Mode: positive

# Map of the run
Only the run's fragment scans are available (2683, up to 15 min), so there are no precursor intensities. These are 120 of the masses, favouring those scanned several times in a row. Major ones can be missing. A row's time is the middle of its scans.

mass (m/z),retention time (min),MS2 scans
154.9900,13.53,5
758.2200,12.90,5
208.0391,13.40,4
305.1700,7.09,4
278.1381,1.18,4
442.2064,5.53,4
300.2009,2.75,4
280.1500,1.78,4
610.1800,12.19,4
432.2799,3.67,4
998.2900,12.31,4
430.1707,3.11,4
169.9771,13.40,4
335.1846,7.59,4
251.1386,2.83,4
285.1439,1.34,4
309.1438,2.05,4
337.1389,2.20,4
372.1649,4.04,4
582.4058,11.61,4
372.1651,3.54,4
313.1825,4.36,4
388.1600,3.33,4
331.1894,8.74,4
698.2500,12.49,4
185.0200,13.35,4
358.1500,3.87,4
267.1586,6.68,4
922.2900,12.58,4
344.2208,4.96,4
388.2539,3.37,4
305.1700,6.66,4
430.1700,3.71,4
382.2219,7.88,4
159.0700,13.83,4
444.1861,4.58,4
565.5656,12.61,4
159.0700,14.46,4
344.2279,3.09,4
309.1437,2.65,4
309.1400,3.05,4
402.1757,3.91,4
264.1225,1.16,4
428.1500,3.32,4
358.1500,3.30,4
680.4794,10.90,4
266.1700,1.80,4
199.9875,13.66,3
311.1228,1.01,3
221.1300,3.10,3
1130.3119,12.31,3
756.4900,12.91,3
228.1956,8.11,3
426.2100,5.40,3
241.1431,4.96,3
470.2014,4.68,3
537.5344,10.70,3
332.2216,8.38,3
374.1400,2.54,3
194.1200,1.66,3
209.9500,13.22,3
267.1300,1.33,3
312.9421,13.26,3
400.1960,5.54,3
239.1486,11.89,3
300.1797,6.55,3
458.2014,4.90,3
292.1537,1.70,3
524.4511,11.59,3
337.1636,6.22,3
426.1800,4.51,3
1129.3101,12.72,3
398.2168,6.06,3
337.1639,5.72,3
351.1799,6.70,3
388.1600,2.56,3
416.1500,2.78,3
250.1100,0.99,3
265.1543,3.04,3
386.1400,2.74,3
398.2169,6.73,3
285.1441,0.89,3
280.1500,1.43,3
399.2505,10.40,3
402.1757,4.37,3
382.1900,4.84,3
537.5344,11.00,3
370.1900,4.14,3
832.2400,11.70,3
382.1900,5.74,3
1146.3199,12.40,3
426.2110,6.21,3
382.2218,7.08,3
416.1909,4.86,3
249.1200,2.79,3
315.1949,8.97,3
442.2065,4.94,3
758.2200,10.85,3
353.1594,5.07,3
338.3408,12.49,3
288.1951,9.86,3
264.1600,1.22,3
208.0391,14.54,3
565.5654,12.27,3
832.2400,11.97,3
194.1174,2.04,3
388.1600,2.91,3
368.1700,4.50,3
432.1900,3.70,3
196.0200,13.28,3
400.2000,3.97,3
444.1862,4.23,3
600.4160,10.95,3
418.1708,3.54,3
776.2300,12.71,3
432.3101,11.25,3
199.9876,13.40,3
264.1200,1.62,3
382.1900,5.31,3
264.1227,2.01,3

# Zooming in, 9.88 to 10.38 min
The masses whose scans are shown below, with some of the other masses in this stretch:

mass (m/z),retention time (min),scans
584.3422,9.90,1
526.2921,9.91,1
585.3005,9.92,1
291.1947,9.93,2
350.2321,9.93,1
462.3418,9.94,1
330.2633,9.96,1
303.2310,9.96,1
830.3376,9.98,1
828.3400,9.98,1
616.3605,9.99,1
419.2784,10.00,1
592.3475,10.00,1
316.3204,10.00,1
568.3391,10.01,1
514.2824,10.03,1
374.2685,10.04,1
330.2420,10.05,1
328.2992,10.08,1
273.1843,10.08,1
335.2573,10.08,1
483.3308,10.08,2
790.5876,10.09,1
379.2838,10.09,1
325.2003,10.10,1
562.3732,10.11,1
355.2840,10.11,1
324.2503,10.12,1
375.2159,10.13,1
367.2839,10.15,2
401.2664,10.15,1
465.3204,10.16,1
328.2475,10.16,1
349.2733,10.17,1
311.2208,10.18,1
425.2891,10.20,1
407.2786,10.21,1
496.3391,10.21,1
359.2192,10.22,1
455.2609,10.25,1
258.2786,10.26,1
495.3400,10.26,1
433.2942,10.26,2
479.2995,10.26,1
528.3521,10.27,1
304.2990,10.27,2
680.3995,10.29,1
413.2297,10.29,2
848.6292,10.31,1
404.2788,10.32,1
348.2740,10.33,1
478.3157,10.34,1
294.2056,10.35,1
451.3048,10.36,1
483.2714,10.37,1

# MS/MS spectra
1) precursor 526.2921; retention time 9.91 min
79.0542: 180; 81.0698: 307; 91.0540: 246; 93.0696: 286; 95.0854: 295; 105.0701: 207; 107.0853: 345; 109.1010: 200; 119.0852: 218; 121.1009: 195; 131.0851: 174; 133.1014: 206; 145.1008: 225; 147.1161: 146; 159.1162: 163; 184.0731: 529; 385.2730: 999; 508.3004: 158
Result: Ion formula C27H45NO7P+; adduct and structure open. Likely class: Glycerophospholipids.
Peak assignments: 79.0542: C6H7+; 81.0698: C6H9+; 91.0540: C7H7+; 93.0696: C7H9+; 95.0854: C7H11+; 105.0701: C8H9+; 107.0853: C8H11+; 109.1010: C8H13+; 119.0852: C9H11+; 131.0851: C10H11+; 147.1161: C11H15+; 159.1162: C12H15+; 184.0731: C5H15NO4P+; 385.2730: C25H37O3+

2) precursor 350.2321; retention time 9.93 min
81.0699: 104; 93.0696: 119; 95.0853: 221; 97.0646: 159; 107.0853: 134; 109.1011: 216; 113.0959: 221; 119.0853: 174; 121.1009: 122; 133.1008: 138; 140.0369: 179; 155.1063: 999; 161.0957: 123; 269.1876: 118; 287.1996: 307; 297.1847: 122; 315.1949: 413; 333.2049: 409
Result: Ion C20H32NO4+, likely [M+NH4]+ of C20H28O4; structure open.
Peak assignments: 81.0699: C6H9+; 93.0696: C7H9+; 95.0853: C7H11+; 97.0646: C6H9O+; 107.0853: C8H11+; 109.1011: C8H13+; 113.0959: C7H13O+; 119.0853: C9H11+; 155.1063: C9H15O2+; 161.0957: C11H13O+; 287.1996: C19H27O2+ (loss of CH5NO2); 297.1847: C20H25O2+ (loss of 2 H2O + NH3); 315.1949: C20H27O3+ (loss of H2O + NH3); 333.2049: C20H29O4+ (loss of NH3)

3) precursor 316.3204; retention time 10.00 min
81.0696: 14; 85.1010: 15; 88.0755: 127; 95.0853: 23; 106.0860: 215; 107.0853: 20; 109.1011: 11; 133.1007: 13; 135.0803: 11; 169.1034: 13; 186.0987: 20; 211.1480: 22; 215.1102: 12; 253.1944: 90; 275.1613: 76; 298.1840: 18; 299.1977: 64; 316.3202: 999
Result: Tentative composition C19H42NO2+.
Peak assignments: 81.0696: C6H9+; 85.1010: C6H13+; 88.0755: C4H10NO+; 95.0853: C7H11+; 106.0860: C4H12NO2+; 107.0853: C8H11+; 109.1011: C8H13+; 316.3202: C19H42NO2+ precursor

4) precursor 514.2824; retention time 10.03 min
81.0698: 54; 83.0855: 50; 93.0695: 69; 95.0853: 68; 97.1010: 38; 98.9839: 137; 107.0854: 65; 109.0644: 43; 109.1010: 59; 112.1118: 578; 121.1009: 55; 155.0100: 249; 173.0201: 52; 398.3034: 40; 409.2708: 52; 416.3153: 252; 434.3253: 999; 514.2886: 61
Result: Mass differences fit SO3 to 434.3253. Small ions: 112.1118 C7H14N+, 109.1010 C8H13+, 107.0854 C8H11+, 95.0853 C7H11+, 93.0695 C7H9+, 81.0698 C6H9+.

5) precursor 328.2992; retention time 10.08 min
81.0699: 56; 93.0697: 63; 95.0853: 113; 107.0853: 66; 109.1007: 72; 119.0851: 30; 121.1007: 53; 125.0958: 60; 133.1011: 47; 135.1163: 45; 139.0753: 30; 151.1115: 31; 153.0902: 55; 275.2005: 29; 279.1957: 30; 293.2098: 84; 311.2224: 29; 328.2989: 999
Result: Small ions: 135.1163 C10H15+, 125.0958 C8H13O+, 119.0851 C9H11+, 109.1007 C8H13+, 107.0853 C8H11+, 95.0853 C7H11+, 93.0697 C7H9+, 81.0699 C6H9+.

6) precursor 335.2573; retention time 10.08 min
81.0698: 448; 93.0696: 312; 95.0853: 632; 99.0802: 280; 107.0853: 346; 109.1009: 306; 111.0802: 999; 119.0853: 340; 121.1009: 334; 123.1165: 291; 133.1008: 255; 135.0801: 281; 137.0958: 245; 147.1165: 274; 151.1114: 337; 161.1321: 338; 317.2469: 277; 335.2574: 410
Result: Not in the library, but it fragments like Dihydrotestosterone (CC12CCC3C(CCC4CC(=O)CCC43C)C1CCC2O) offset by +44.0262 = +C2H4O. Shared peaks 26, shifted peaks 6. That gives C21H34O3 ([M+H]+). The link is tentative.
Peak assignments: 81.0698: C6H9+; 93.0696: C7H9+; 95.0853: C7H11+; 99.0802: C6H11O+; 107.0853: C8H11+; 109.1009: C8H13+; 111.0802: C7H11O+; 119.0853: C9H11+; 123.1165: C9H15+; 135.0801: C9H11O+; 137.0958: C9H13O+; 147.1165: C11H15+; 151.1114: C10H15O+; 161.1321: C12H17+; 317.2469: C21H33O2+ (loss of H2O); 335.2574: C21H35O3+ precursor

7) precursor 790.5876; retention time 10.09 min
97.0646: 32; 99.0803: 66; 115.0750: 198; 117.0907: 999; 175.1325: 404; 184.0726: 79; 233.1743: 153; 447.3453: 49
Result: Likely CC(O)COC(C)COC(C)COC(C)COC(C)COC(C)COC(C)COC(C)COC(C)COC(C)COC(C)COC(C)COC(C)CO (C39H80O14, [M+NH4]+). Likely class: Organooxygen compounds.
Structure candidates for C39H80O14 [M+NH4]+, most likely first: CC(O)COC(C)COC(C)COC(C)COC(C)COC(C)COC(C)COC(C)COC(C)COC(C)COC(C)COC(C)COC(C)CO, p=0.76; none of these, p=0.24
Peak assignments: 99.0803: C6H11O+; 115.0750: C6H11O2+; 117.0907: C6H13O2+; 175.1325: C9H19O3+; 233.1743: C12H25O4+

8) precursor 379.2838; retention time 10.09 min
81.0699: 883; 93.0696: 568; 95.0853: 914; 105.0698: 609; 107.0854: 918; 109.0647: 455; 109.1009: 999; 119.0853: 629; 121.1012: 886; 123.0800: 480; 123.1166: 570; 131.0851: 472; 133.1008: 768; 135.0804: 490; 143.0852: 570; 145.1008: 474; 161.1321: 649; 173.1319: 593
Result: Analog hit: Sterebin A | CC(=O)C=CC1C(C)(O)C(O)C(O)C2C(C)(C)CCCC21C | [M+H]+ | delta +68.0626 | +C5H8. 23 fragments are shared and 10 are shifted. Formula C23H38O4, [M+H]+. Treat the relationship as a lead only.
Peak assignments: 81.0699: C6H9+; 93.0696: C7H9+; 95.0853: C7H11+; 105.0698: C8H9+; 107.0854: C8H11+; 109.0647: C7H9O+; 109.1009: C8H13+; 119.0853: C9H11+; 123.0800: C8H11O+; 123.1166: C9H15+; 131.0851: C10H11+; 135.0804: C9H11O+; 161.1321: C12H17+; 173.1319: C13H17+

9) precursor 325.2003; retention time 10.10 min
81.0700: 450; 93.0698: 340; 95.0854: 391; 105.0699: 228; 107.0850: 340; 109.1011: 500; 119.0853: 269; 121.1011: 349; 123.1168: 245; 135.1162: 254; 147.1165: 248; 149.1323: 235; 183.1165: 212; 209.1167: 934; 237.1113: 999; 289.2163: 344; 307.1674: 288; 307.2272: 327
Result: Ion C18H29O5+, likely [M+H]+ of C18H28O5; structure open.
Peak assignments: 81.0700: C6H9+; 93.0698: C7H9+; 95.0854: C7H11+; 105.0699: C8H9+; 107.0850: C8H11+; 109.1011: C8H13+; 119.0853: C9H11+; 123.1168: C9H15+; 135.1162: C10H15+; 147.1165: C11H15+; 149.1323: C11H17+; 209.1167: C12H17O3+; 237.1113: C13H17O4+ (loss of C5H12O)

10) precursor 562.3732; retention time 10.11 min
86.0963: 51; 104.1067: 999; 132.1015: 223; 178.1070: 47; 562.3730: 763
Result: Tentative composition C32H52NO7+. Likely class: Glycerolipids.
Peak assignments: 86.0963: C5H12N+; 104.1067: C5H14NO+; 132.1015: C6H14NO2+; 178.1070: C7H16NO4+; 562.3730: C32H52NO7+ precursor

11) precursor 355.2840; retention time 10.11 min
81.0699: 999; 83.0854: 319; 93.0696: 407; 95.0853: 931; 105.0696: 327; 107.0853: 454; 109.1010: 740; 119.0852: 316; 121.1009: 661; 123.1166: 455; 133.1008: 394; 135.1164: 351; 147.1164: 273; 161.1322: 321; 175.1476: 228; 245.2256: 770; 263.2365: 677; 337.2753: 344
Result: Ion C21H39O4+, likely [M+H]+ of C21H38O4; structure open.
Peak assignments: 81.0699: C6H9+; 83.0854: C6H11+; 93.0696: C7H9+; 95.0853: C7H11+; 105.0696: C8H9+; 107.0853: C8H11+; 109.1010: C8H13+; 119.0852: C9H11+; 123.1166: C9H15+; 135.1164: C10H15+; 147.1164: C11H15+; 161.1322: C12H17+; 175.1476: C13H19+; 245.2256: C18H29+; 263.2365: C18H31O+ (loss of C3H8O3)

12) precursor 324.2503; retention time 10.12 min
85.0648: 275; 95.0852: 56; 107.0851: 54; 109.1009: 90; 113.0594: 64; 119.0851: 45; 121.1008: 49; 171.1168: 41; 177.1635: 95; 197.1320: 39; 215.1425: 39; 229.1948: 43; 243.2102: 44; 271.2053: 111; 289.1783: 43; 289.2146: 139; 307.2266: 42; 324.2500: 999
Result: Small ions: 119.0851 C9H11+, 113.0594 C6H9O2+, 109.1009 C8H13+, 107.0851 C8H11+, 95.0852 C7H11+, 85.0648 C5H9O+.

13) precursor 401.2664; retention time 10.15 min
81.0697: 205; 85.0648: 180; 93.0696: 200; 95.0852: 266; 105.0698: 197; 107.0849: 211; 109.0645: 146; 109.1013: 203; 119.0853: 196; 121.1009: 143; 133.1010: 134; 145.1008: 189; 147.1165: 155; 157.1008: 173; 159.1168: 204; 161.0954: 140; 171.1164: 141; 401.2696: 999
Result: Elutes with scan 8, and together they fit one molecule, C23H38O4, as [M+H]+ there and [M+Na]+ here. From this scan alone: Ion formula C25H37O4+; adduct and structure open.
Peak assignments: 81.0697: C6H9+; 85.0648: C5H9O+; 93.0696: C7H9+; 95.0852: C7H11+; 105.0698: C8H9+; 107.0849: C8H11+; 109.0645: C7H9O+; 109.1013: C8H13+; 119.0853: C9H11+; 147.1165: C11H15+; 157.1008: C12H13+; 159.1168: C12H15+; 161.0954: C11H13O+; 171.1164: C13H15+; 401.2696: C25H37O4+ precursor

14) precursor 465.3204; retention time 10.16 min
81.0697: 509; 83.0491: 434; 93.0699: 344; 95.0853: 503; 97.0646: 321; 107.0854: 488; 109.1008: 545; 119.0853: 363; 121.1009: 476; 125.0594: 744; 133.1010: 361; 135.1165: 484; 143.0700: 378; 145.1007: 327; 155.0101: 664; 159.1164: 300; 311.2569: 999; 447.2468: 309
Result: Ion formula C27H45O6+; adduct and structure open. A better scan would help confirm this.
Peak assignments: 81.0697: C6H9+; 83.0491: C5H7O+; 93.0699: C7H9+; 95.0853: C7H11+; 97.0646: C6H9O+; 107.0854: C8H11+; 109.1008: C8H13+; 119.0853: C9H11+; 125.0594: C7H9O2+; 135.1165: C10H15+; 143.0700: C7H11O3+; 159.1164: C12H15+; 311.2569: C19H35O3+

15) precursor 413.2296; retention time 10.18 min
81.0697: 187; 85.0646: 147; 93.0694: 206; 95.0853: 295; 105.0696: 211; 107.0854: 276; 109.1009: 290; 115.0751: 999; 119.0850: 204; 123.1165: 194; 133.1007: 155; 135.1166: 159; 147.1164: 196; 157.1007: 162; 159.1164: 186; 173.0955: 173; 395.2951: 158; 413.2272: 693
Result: Ion C18H38O8P+, likely [M+H]+ of C18H37O8P; structure open. A better scan would help confirm this.
Structure candidates for C18H37O8P [M+H]+, most likely first: CCCCOCCOP(=O)(OCCOCCCC)OCC(=O)OCCCC (in silico), p=0.12; none of these, p=0.88
Peak assignments: 81.0697: C6H9+; 85.0646: C5H9O+; 93.0694: C7H9+; 95.0853: C7H11+; 105.0696: C8H9+; 107.0854: C8H11+; 109.1009: C8H13+; 115.0751: C6H11O2+; 119.0850: C9H11+; 123.1165: C9H15+; 135.1166: C10H15+; 147.1164: C11H15+; 157.1007: C12H13+; 159.1164: C12H15+; 173.0955: C12H13O+; 413.2272: C18H38O8P+ precursor

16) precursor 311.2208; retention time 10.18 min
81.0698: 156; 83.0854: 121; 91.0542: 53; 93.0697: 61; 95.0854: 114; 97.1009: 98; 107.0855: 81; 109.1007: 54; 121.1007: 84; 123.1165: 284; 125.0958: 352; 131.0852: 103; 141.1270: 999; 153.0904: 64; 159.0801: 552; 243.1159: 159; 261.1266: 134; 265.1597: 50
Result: Tentative composition C18H31O4+.
Peak assignments: 81.0698: C6H9+; 83.0854: C6H11+; 91.0542: C7H7+; 93.0697: C7H9+; 95.0854: C7H11+; 97.1009: C7H13+; 107.0855: C8H11+; 109.1007: C8H13+; 123.1165: C9H15+; 125.0958: C8H13O+; 131.0852: C10H11+; 141.1270: C9H17O+; 153.0904: C9H13O2+; 159.0801: C11H11O+

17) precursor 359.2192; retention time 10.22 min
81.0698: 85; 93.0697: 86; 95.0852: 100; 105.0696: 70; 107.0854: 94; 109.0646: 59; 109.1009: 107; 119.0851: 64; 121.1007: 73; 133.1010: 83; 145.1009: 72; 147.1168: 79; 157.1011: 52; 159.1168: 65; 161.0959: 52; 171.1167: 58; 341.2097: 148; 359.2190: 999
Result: Tentative composition C20H32NaO4+.
Peak assignments: 81.0698: C6H9+; 93.0697: C7H9+; 95.0852: C7H11+; 105.0696: C8H9+; 107.0854: C8H11+; 109.0646: C7H9O+; 109.1009: C8H13+; 119.0851: C9H11+; 147.1168: C11H15+; 157.1011: C12H13+; 159.1168: C12H15+; 161.0959: C11H13O+; 171.1167: C13H15+; 359.2190: C20H32NaO4+ precursor

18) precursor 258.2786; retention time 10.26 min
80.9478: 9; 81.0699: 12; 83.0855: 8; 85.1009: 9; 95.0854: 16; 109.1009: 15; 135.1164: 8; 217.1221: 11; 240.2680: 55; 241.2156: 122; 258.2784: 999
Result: Mass differences fit H2O to 240.2680. Small ions: 85.1009 C6H13+.

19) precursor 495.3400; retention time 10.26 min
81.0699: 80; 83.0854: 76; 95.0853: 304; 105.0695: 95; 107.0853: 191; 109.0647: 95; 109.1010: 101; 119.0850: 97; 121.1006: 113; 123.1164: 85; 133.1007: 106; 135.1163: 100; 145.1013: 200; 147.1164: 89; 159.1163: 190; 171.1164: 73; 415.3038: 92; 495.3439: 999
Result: Small ions: 171.1164 C13H15+, 159.1163 C12H15+, 147.1164 C11H15+, 135.1163 C10H15+, 123.1164 C9H15+, 119.0850 C9H11+, 109.1010 C8H13+, 109.0647 C7H9O+, 107.0853 C8H11+, 105.0695 C8H9+, 95.0853 C7H11+, 83.0854 C6H11+, 81.0699 C6H9+.

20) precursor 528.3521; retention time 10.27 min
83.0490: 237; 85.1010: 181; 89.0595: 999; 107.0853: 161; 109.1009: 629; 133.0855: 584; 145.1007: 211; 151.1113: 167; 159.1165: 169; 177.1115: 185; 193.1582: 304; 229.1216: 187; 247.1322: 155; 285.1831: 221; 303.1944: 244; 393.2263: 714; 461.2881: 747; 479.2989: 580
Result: Ion C28H50NO8+, likely [M+NH4]+ of C28H46O8; structure open.
Peak assignments: 83.0490: C5H7O+; 85.1010: C6H13+; 107.0853: C8H11+; 109.1009: C8H13+; 151.1113: C10H15O+; 159.1165: C12H15+; 193.1582: C13H21O+; 229.1216: C15H17O2+; 247.1322: C15H19O3+; 285.1831: C19H25O2+; 461.2881: C27H41O6+; 479.2989: C27H43O7+

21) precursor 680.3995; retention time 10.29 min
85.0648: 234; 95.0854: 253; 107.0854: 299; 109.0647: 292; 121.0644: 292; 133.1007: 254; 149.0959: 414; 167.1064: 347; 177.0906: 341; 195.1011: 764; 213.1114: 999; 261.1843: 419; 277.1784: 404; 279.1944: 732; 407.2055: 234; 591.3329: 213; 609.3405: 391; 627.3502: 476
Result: Ion C36H58NO11+, likely [M+NH4]+ of C36H54O11; structure open.
Structure candidates for C36H54O11 [M+NH4]+, most likely first: CCCCC1(OC(=O)CCC(=O)O)CCC2(CCC(C)C(CC=C(C)C=CC(O)C(C)C=CC(=O)O)O2)OC1CCC(C)=CC(=O)O, p=0.29; none of these, p=0.71
Peak assignments: 85.0648: C5H9O+; 95.0854: C7H11+; 107.0854: C8H11+; 109.0647: C7H9O+; 121.0644: C8H9O+; 149.0959: C10H13O+; 167.1064: C10H15O2+; 177.0906: C11H13O2+; 195.1011: C11H15O3+; 213.1114: C11H17O4+; 261.1843: C17H25O2+; 277.1784: C17H25O3+; 279.1944: C17H27O3+; 407.2055: C22H31O7+; 591.3329: C36H47O7+; 609.3405: C36H49O8+; 627.3502: C36H51O9+ (loss of 2 H2O + NH3)

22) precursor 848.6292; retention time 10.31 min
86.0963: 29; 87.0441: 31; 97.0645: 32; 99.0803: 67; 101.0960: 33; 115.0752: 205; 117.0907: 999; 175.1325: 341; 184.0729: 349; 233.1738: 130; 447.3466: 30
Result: Small ions: 117.0907 C6H13O2+, 115.0752 C6H11O2+, 99.0803 C6H11O+.

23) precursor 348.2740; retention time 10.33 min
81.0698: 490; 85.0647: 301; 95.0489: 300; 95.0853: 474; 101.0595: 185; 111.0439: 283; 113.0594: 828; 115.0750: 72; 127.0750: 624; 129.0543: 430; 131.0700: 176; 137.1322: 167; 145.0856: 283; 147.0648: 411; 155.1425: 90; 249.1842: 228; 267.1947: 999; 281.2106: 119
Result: Ion C18H38NO5+, likely [M+NH4]+ of C18H34O5; structure open.
Peak assignments: 81.0698: C6H9+; 85.0647: C5H9O+; 95.0489: C6H7O+; 95.0853: C7H11+; 101.0595: C5H9O2+; 111.0439: C6H7O2+; 113.0594: C6H9O2+; 115.0750: C6H11O2+; 127.0750: C7H11O2+; 129.0543: C6H9O3+; 131.0700: C6H11O3+; 137.1322: C10H17+; 147.0648: C6H11O4+; 155.1425: C10H19O+; 249.1842: C16H25O2+; 267.1947: C16H27O3+; 281.2106: C17H29O3+

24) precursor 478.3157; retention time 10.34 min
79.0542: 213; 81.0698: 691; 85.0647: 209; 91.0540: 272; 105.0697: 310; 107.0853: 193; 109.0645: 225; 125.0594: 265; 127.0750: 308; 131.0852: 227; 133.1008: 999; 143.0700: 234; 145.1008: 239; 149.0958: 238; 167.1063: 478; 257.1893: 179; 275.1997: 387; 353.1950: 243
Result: Ion formula C27H44NO6+; adduct and structure open.
Peak assignments: 79.0542: C6H7+; 81.0698: C6H9+; 85.0647: C5H9O+; 91.0540: C7H7+; 105.0697: C8H9+; 107.0853: C8H11+; 109.0645: C7H9O+; 125.0594: C7H9O2+; 127.0750: C7H11O2+; 131.0852: C10H11+; 143.0700: C7H11O3+; 149.0958: C10H13O+; 167.1063: C10H15O2+; 257.1893: C18H25O+; 275.1997: C18H27O2+; 353.1950: C19H29O6+

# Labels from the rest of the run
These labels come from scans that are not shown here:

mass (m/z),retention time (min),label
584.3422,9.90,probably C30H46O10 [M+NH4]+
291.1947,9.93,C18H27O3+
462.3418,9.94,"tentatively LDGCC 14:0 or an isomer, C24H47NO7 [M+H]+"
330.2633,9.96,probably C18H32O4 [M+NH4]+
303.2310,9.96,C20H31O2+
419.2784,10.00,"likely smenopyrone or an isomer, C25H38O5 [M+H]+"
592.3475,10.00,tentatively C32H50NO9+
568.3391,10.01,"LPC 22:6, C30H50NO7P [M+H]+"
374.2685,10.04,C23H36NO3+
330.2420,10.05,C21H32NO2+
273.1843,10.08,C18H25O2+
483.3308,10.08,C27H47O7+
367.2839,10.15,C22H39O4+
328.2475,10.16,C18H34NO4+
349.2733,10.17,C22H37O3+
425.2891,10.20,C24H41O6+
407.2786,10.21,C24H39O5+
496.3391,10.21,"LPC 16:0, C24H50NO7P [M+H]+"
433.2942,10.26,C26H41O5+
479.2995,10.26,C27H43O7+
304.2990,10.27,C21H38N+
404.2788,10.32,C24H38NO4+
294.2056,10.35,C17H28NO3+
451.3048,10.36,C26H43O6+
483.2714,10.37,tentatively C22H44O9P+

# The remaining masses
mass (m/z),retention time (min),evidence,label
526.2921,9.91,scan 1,C27H45NO7P+
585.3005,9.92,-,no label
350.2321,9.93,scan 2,probably C20H28O4 [M+NH4]+
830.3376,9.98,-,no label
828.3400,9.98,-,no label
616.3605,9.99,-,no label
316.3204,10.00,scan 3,tentatively C19H42NO2+
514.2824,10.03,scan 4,no label
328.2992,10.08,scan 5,no label
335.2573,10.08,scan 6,probably C21H34O3 [M+H]+
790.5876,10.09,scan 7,"likely CC(O)COC(C)COC(C)COC(C)COC(C)COC(C)COC(C)COC(C)COC(C)COC(C)COC(C)COC(C)COC(C)CO, C39H80O14 [M+NH4]+, usually a lab contaminant"
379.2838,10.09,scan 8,probably C23H38O4 [M+H]+
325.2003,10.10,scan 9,probably C18H28O5 [M+H]+
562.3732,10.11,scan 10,tentatively C32H52NO7+
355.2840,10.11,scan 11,probably C21H38O4 [M+H]+
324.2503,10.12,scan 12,no label
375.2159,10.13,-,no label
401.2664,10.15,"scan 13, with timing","C25H37O4+, though it may just be [M+Na]+ of the molecule that gives 379.2838 (C23H38O4)"
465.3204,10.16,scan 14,probably C27H45O6+
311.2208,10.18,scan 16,tentatively C18H31O4+
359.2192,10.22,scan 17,tentatively C20H32NaO4+
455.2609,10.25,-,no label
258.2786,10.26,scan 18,no label
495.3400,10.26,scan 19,no label
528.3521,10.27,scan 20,probably C28H46O8 [M+NH4]+
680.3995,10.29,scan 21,probably C36H54O11 [M+NH4]+
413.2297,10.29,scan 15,probably C18H37O8P [M+H]+
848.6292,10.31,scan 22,no label
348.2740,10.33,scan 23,probably C18H34O5 [M+NH4]+
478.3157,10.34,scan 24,C27H44NO6+